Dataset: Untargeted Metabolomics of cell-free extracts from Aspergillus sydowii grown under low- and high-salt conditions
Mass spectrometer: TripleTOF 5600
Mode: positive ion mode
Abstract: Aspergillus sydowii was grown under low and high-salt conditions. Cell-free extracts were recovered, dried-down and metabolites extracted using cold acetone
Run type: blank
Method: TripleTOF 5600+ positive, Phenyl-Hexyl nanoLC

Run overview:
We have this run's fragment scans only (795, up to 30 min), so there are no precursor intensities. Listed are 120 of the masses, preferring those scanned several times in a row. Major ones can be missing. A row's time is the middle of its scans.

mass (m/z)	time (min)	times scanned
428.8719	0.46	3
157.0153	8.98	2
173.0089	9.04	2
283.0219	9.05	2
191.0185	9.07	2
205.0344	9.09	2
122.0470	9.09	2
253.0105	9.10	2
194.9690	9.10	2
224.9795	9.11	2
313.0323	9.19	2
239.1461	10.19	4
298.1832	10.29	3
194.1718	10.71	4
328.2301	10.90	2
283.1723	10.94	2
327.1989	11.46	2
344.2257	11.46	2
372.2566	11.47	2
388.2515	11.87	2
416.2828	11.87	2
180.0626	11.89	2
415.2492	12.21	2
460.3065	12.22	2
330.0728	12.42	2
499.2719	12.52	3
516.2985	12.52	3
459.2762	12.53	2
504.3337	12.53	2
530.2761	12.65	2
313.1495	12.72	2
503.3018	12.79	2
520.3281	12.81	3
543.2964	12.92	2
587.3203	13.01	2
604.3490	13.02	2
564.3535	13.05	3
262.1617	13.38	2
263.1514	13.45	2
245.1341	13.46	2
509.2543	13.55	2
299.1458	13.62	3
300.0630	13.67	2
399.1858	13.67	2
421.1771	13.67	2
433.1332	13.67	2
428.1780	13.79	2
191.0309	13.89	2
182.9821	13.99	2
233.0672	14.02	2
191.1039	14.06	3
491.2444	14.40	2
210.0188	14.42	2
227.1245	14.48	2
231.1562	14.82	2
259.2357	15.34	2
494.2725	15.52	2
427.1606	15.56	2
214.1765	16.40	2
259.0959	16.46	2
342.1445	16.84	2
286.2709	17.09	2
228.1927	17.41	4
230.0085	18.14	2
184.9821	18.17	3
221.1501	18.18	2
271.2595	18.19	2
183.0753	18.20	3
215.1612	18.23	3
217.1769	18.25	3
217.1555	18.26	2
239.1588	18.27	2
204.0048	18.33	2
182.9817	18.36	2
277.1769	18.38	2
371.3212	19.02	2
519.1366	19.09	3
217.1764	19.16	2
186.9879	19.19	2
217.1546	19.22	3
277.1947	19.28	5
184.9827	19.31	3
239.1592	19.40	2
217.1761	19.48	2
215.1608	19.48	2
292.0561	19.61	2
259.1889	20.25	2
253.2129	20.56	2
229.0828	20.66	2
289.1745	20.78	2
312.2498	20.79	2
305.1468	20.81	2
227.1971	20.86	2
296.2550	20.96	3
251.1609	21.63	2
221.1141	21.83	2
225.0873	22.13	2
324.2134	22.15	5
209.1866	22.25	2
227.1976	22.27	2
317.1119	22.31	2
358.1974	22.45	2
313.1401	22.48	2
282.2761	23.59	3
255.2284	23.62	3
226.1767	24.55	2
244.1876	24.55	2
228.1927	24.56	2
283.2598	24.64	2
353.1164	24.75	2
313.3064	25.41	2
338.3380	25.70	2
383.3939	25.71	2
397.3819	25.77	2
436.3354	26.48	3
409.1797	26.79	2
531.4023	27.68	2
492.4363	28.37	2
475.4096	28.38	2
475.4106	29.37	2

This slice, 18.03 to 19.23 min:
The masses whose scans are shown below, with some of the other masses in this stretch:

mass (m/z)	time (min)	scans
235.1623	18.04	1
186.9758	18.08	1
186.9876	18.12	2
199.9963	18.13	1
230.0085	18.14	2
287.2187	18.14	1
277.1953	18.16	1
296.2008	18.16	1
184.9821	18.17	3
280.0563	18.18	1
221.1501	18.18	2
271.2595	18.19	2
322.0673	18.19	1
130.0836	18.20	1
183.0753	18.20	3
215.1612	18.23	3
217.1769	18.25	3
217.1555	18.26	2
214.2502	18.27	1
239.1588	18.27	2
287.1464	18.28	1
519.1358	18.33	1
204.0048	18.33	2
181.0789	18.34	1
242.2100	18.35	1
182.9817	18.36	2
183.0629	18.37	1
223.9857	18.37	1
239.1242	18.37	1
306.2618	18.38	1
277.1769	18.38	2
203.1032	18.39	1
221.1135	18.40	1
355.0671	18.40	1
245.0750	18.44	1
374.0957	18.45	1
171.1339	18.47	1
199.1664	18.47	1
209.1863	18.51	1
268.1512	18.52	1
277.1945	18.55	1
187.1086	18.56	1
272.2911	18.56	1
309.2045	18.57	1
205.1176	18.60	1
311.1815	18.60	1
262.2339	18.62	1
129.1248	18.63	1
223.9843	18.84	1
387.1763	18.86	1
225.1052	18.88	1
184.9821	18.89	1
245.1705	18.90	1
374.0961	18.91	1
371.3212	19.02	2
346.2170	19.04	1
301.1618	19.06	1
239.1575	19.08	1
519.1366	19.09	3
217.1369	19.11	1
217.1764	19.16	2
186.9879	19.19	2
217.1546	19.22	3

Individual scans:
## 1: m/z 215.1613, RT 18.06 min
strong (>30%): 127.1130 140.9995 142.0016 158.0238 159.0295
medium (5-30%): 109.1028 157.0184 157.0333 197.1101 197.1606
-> Ion formula probably C12H23O3+. A better scan would help confirm this.

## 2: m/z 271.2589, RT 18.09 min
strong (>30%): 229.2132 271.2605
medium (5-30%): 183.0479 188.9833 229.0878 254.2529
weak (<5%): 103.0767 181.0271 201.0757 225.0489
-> Neutral losses: C3H6 to 229.2132.

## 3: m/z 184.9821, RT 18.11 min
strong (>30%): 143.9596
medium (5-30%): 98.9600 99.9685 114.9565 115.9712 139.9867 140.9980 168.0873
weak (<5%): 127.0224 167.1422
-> Likely inorganic or metal-containing ion.

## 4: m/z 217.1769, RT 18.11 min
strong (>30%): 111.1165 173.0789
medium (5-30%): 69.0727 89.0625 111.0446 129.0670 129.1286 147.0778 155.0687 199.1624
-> Likely formula C12H24O3 ([M+H]+, ion C12H25O3+).

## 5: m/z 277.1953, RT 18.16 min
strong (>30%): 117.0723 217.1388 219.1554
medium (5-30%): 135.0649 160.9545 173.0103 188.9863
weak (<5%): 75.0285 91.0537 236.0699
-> Ranked ion formulas (unconfirmed): C13H29N2O2S+ 0.13.

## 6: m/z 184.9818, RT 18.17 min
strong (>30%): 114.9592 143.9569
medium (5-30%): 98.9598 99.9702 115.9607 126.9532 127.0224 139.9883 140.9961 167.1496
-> Likely inorganic or metal-containing ion.

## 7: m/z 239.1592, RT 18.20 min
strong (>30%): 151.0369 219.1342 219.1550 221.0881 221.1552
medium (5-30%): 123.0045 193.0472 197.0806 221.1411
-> Elutes with scan 4, and the two masses fit one molecule, C12H24O3, as [M+H]+ there and [M+Na]+ here. That would make the ion C12H24NaO3+.

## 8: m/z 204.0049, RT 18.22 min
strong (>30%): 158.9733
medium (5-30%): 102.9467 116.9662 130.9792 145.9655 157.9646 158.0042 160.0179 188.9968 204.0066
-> Likely inorganic or metal-containing ion.

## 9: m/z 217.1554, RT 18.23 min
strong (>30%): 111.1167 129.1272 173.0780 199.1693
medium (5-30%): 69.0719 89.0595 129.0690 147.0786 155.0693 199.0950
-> Low-mass fragments fit 111.1167 C8H15+, 89.0595 C4H9O2+, 69.0719 C5H9+.

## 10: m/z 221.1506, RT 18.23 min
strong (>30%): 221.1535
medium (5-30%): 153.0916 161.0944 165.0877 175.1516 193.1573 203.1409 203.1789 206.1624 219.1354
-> Composition C14H21O2+; not identified further. A better scan would help confirm this.

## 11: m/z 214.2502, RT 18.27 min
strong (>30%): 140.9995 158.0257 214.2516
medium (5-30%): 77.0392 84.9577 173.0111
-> Ion formula probably C14H32N+.

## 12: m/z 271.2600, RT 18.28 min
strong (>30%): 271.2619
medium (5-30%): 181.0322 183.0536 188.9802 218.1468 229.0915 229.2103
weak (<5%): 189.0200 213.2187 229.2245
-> Ion formula probably C17H35O2+. A better scan would help confirm this.

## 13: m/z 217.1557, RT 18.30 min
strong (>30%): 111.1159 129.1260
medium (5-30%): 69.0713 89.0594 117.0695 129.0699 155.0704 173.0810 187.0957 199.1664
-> Ion formula probably C15H21O+. A better scan would help confirm this.
Peak assignments:
  69.0713 = C5H9+
  111.1159 = C8H15+
  117.0695 = C9H9+
  129.0699 = C10H9+ loss of C5H12O
  129.1260 = C8H17O+ loss of C7H4

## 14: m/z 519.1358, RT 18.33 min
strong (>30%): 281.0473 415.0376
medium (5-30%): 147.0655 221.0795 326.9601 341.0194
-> Likely siloxane background ion.

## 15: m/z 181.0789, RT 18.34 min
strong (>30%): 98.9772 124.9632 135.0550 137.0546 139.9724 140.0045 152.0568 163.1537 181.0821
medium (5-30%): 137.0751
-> Unassigned.

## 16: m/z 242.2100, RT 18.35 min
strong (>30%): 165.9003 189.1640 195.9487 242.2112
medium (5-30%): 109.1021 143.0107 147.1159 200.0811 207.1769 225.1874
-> Ion formula probably C14H28NO2+.

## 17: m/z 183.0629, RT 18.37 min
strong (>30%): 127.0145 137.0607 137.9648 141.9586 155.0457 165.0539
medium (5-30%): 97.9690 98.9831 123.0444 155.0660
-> Ion formula probably C7H12NaO4+.

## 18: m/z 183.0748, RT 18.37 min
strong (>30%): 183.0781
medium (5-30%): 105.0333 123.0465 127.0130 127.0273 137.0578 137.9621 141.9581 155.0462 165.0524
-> Neutral losses: C4H8 to 127.0130.

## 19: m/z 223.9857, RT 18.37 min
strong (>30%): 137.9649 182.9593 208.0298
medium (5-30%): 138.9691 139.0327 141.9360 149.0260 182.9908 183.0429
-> Likely inorganic or metal-containing ion.

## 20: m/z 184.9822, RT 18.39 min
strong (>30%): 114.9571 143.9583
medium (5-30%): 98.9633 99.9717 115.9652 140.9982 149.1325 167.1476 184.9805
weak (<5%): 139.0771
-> Likely inorganic or metal-containing ion.

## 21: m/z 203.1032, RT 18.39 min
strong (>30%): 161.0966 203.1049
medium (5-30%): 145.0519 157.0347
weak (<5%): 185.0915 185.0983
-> Not annotated.

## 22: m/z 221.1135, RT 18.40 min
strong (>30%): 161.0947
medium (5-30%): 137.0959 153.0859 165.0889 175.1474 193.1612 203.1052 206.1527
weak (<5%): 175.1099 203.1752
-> Neutral losses: H2O to 203.1052, C2H4O2 to 161.0947.

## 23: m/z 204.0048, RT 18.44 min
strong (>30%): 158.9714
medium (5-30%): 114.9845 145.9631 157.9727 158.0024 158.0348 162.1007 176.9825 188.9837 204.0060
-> Likely inorganic or metal-containing ion.

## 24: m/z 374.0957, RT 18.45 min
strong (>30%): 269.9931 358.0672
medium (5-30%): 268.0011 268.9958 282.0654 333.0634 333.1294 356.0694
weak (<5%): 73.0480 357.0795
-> Ranked ion formulas (unconfirmed): C17H16N3O7+ 0.18.

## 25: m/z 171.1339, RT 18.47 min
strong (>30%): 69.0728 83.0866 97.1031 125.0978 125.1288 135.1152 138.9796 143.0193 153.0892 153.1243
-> Neutral losses: H2O to 153.1243, CH2O2 to 125.1288.

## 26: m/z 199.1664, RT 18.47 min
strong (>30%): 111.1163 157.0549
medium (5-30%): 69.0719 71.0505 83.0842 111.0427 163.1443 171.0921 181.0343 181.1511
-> Low-mass fragments fit 111.1163 C8H15+, 83.0842 C6H11+.

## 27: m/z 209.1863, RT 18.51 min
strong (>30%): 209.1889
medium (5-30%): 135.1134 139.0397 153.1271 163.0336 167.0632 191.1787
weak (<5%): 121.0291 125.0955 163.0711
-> Not annotated.

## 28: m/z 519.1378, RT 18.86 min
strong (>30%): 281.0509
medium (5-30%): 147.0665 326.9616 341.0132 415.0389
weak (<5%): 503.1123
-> Likely siloxane background ion.

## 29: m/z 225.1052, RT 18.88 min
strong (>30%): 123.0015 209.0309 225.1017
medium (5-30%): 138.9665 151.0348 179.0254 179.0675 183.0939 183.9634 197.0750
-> Neutral losses: C2H4 to 197.0750, C2H2O to 183.0939.

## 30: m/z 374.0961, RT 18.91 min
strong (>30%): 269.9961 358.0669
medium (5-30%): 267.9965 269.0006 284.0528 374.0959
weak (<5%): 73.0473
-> Ranked ion formulas (unconfirmed): C15H18F2N3O4S+ 0.60. The first would be C15H17F2N3O4S as [M+H]+. If C15H18F2N3O4S+: peaks explained: 358.0669 C14H14F2N3O4S+, 269.9961 C9H5FN3O4S+, 269.0006 C10H6FN2O4S+.

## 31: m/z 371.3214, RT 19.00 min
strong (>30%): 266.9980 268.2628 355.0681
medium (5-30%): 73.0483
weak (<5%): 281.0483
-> Likely siloxane background ion.

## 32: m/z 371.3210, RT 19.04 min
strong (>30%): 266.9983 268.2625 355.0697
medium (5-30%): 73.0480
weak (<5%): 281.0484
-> Likely siloxane background ion.

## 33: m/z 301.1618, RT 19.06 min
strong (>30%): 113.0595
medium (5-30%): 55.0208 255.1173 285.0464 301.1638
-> Ion formula probably C15H25O6+. This ion alone may not settle the call.
Peak assignments:
  113.0595 = C6H9O2+
  301.1638 = C15H25O6+ precursor

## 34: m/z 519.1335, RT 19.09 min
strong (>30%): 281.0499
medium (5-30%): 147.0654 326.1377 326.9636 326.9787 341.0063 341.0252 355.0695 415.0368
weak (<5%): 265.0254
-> Likely siloxane background ion.

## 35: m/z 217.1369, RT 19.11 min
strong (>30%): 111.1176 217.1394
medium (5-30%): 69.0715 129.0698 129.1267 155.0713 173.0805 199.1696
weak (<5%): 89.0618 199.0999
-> Low-mass fragments fit 111.1176 C8H15+, 69.0715 C5H9+.

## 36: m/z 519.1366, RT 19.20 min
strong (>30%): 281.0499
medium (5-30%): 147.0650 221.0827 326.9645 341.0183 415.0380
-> Likely siloxane background ion.

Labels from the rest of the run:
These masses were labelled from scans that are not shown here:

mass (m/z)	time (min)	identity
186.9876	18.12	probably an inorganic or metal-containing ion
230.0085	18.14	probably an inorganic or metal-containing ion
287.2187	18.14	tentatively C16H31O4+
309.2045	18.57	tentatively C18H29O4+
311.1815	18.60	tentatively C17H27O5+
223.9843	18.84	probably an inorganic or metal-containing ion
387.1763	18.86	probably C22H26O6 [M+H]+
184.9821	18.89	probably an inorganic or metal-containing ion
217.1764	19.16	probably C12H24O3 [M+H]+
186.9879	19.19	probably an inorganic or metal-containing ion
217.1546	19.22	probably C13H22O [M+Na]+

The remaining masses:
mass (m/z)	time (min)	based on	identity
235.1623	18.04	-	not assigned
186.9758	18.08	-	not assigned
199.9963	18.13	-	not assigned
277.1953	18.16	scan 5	not assigned
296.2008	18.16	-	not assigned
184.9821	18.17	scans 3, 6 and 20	probably an inorganic or metal-containing ion
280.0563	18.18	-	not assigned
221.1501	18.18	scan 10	probably C14H21O2+
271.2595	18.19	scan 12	tentatively C17H35O2+
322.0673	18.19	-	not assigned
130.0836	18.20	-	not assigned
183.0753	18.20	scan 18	not assigned
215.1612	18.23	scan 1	tentatively C12H23O3+
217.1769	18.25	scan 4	probably C12H24O3 [M+H]+
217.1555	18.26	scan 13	tentatively C15H21O+
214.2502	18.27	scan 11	tentatively C14H32N+
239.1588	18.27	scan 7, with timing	probably [M+Na]+ of the molecule that gives 217.1769 (C12H24O3)
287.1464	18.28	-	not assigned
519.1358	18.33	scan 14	probably a siloxane background ion
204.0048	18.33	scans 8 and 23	probably an inorganic or metal-containing ion
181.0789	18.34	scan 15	not assigned
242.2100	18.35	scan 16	tentatively C14H28NO2+
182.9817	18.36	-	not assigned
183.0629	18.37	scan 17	tentatively C7H12NaO4+
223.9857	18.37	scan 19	probably an inorganic or metal-containing ion
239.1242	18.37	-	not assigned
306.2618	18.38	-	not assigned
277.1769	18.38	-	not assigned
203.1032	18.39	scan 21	not assigned
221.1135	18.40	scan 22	not assigned
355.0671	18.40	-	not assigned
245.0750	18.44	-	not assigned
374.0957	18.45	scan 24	not assigned
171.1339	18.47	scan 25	not assigned
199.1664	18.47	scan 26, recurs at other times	not assigned (perhaps background, or a peak's tail)
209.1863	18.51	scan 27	not assigned
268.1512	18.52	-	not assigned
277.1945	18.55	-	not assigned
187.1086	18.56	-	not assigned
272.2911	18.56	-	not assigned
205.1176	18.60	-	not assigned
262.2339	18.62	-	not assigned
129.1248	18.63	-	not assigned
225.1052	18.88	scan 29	not assigned
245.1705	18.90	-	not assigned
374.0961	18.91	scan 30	not assigned
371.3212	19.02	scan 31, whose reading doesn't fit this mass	not assigned
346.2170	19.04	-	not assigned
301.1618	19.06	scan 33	tentatively C15H25O6+
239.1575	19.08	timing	probably [M+Na]+ of the molecule that gives 217.1764 (C12H24O3)
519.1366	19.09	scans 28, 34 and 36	probably a siloxane background ion
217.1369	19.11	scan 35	not assigned

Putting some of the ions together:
- At 18.25 min, 2 masses probably come from one molecule, C12H24O3: 217.1769 [M+H]+ and 239.1588 [M+Na]+.
- At 19.16 min, 2 masses probably come from one molecule, C12H24O3: 217.1764 [M+H]+ and 239.1575 [M+Na]+.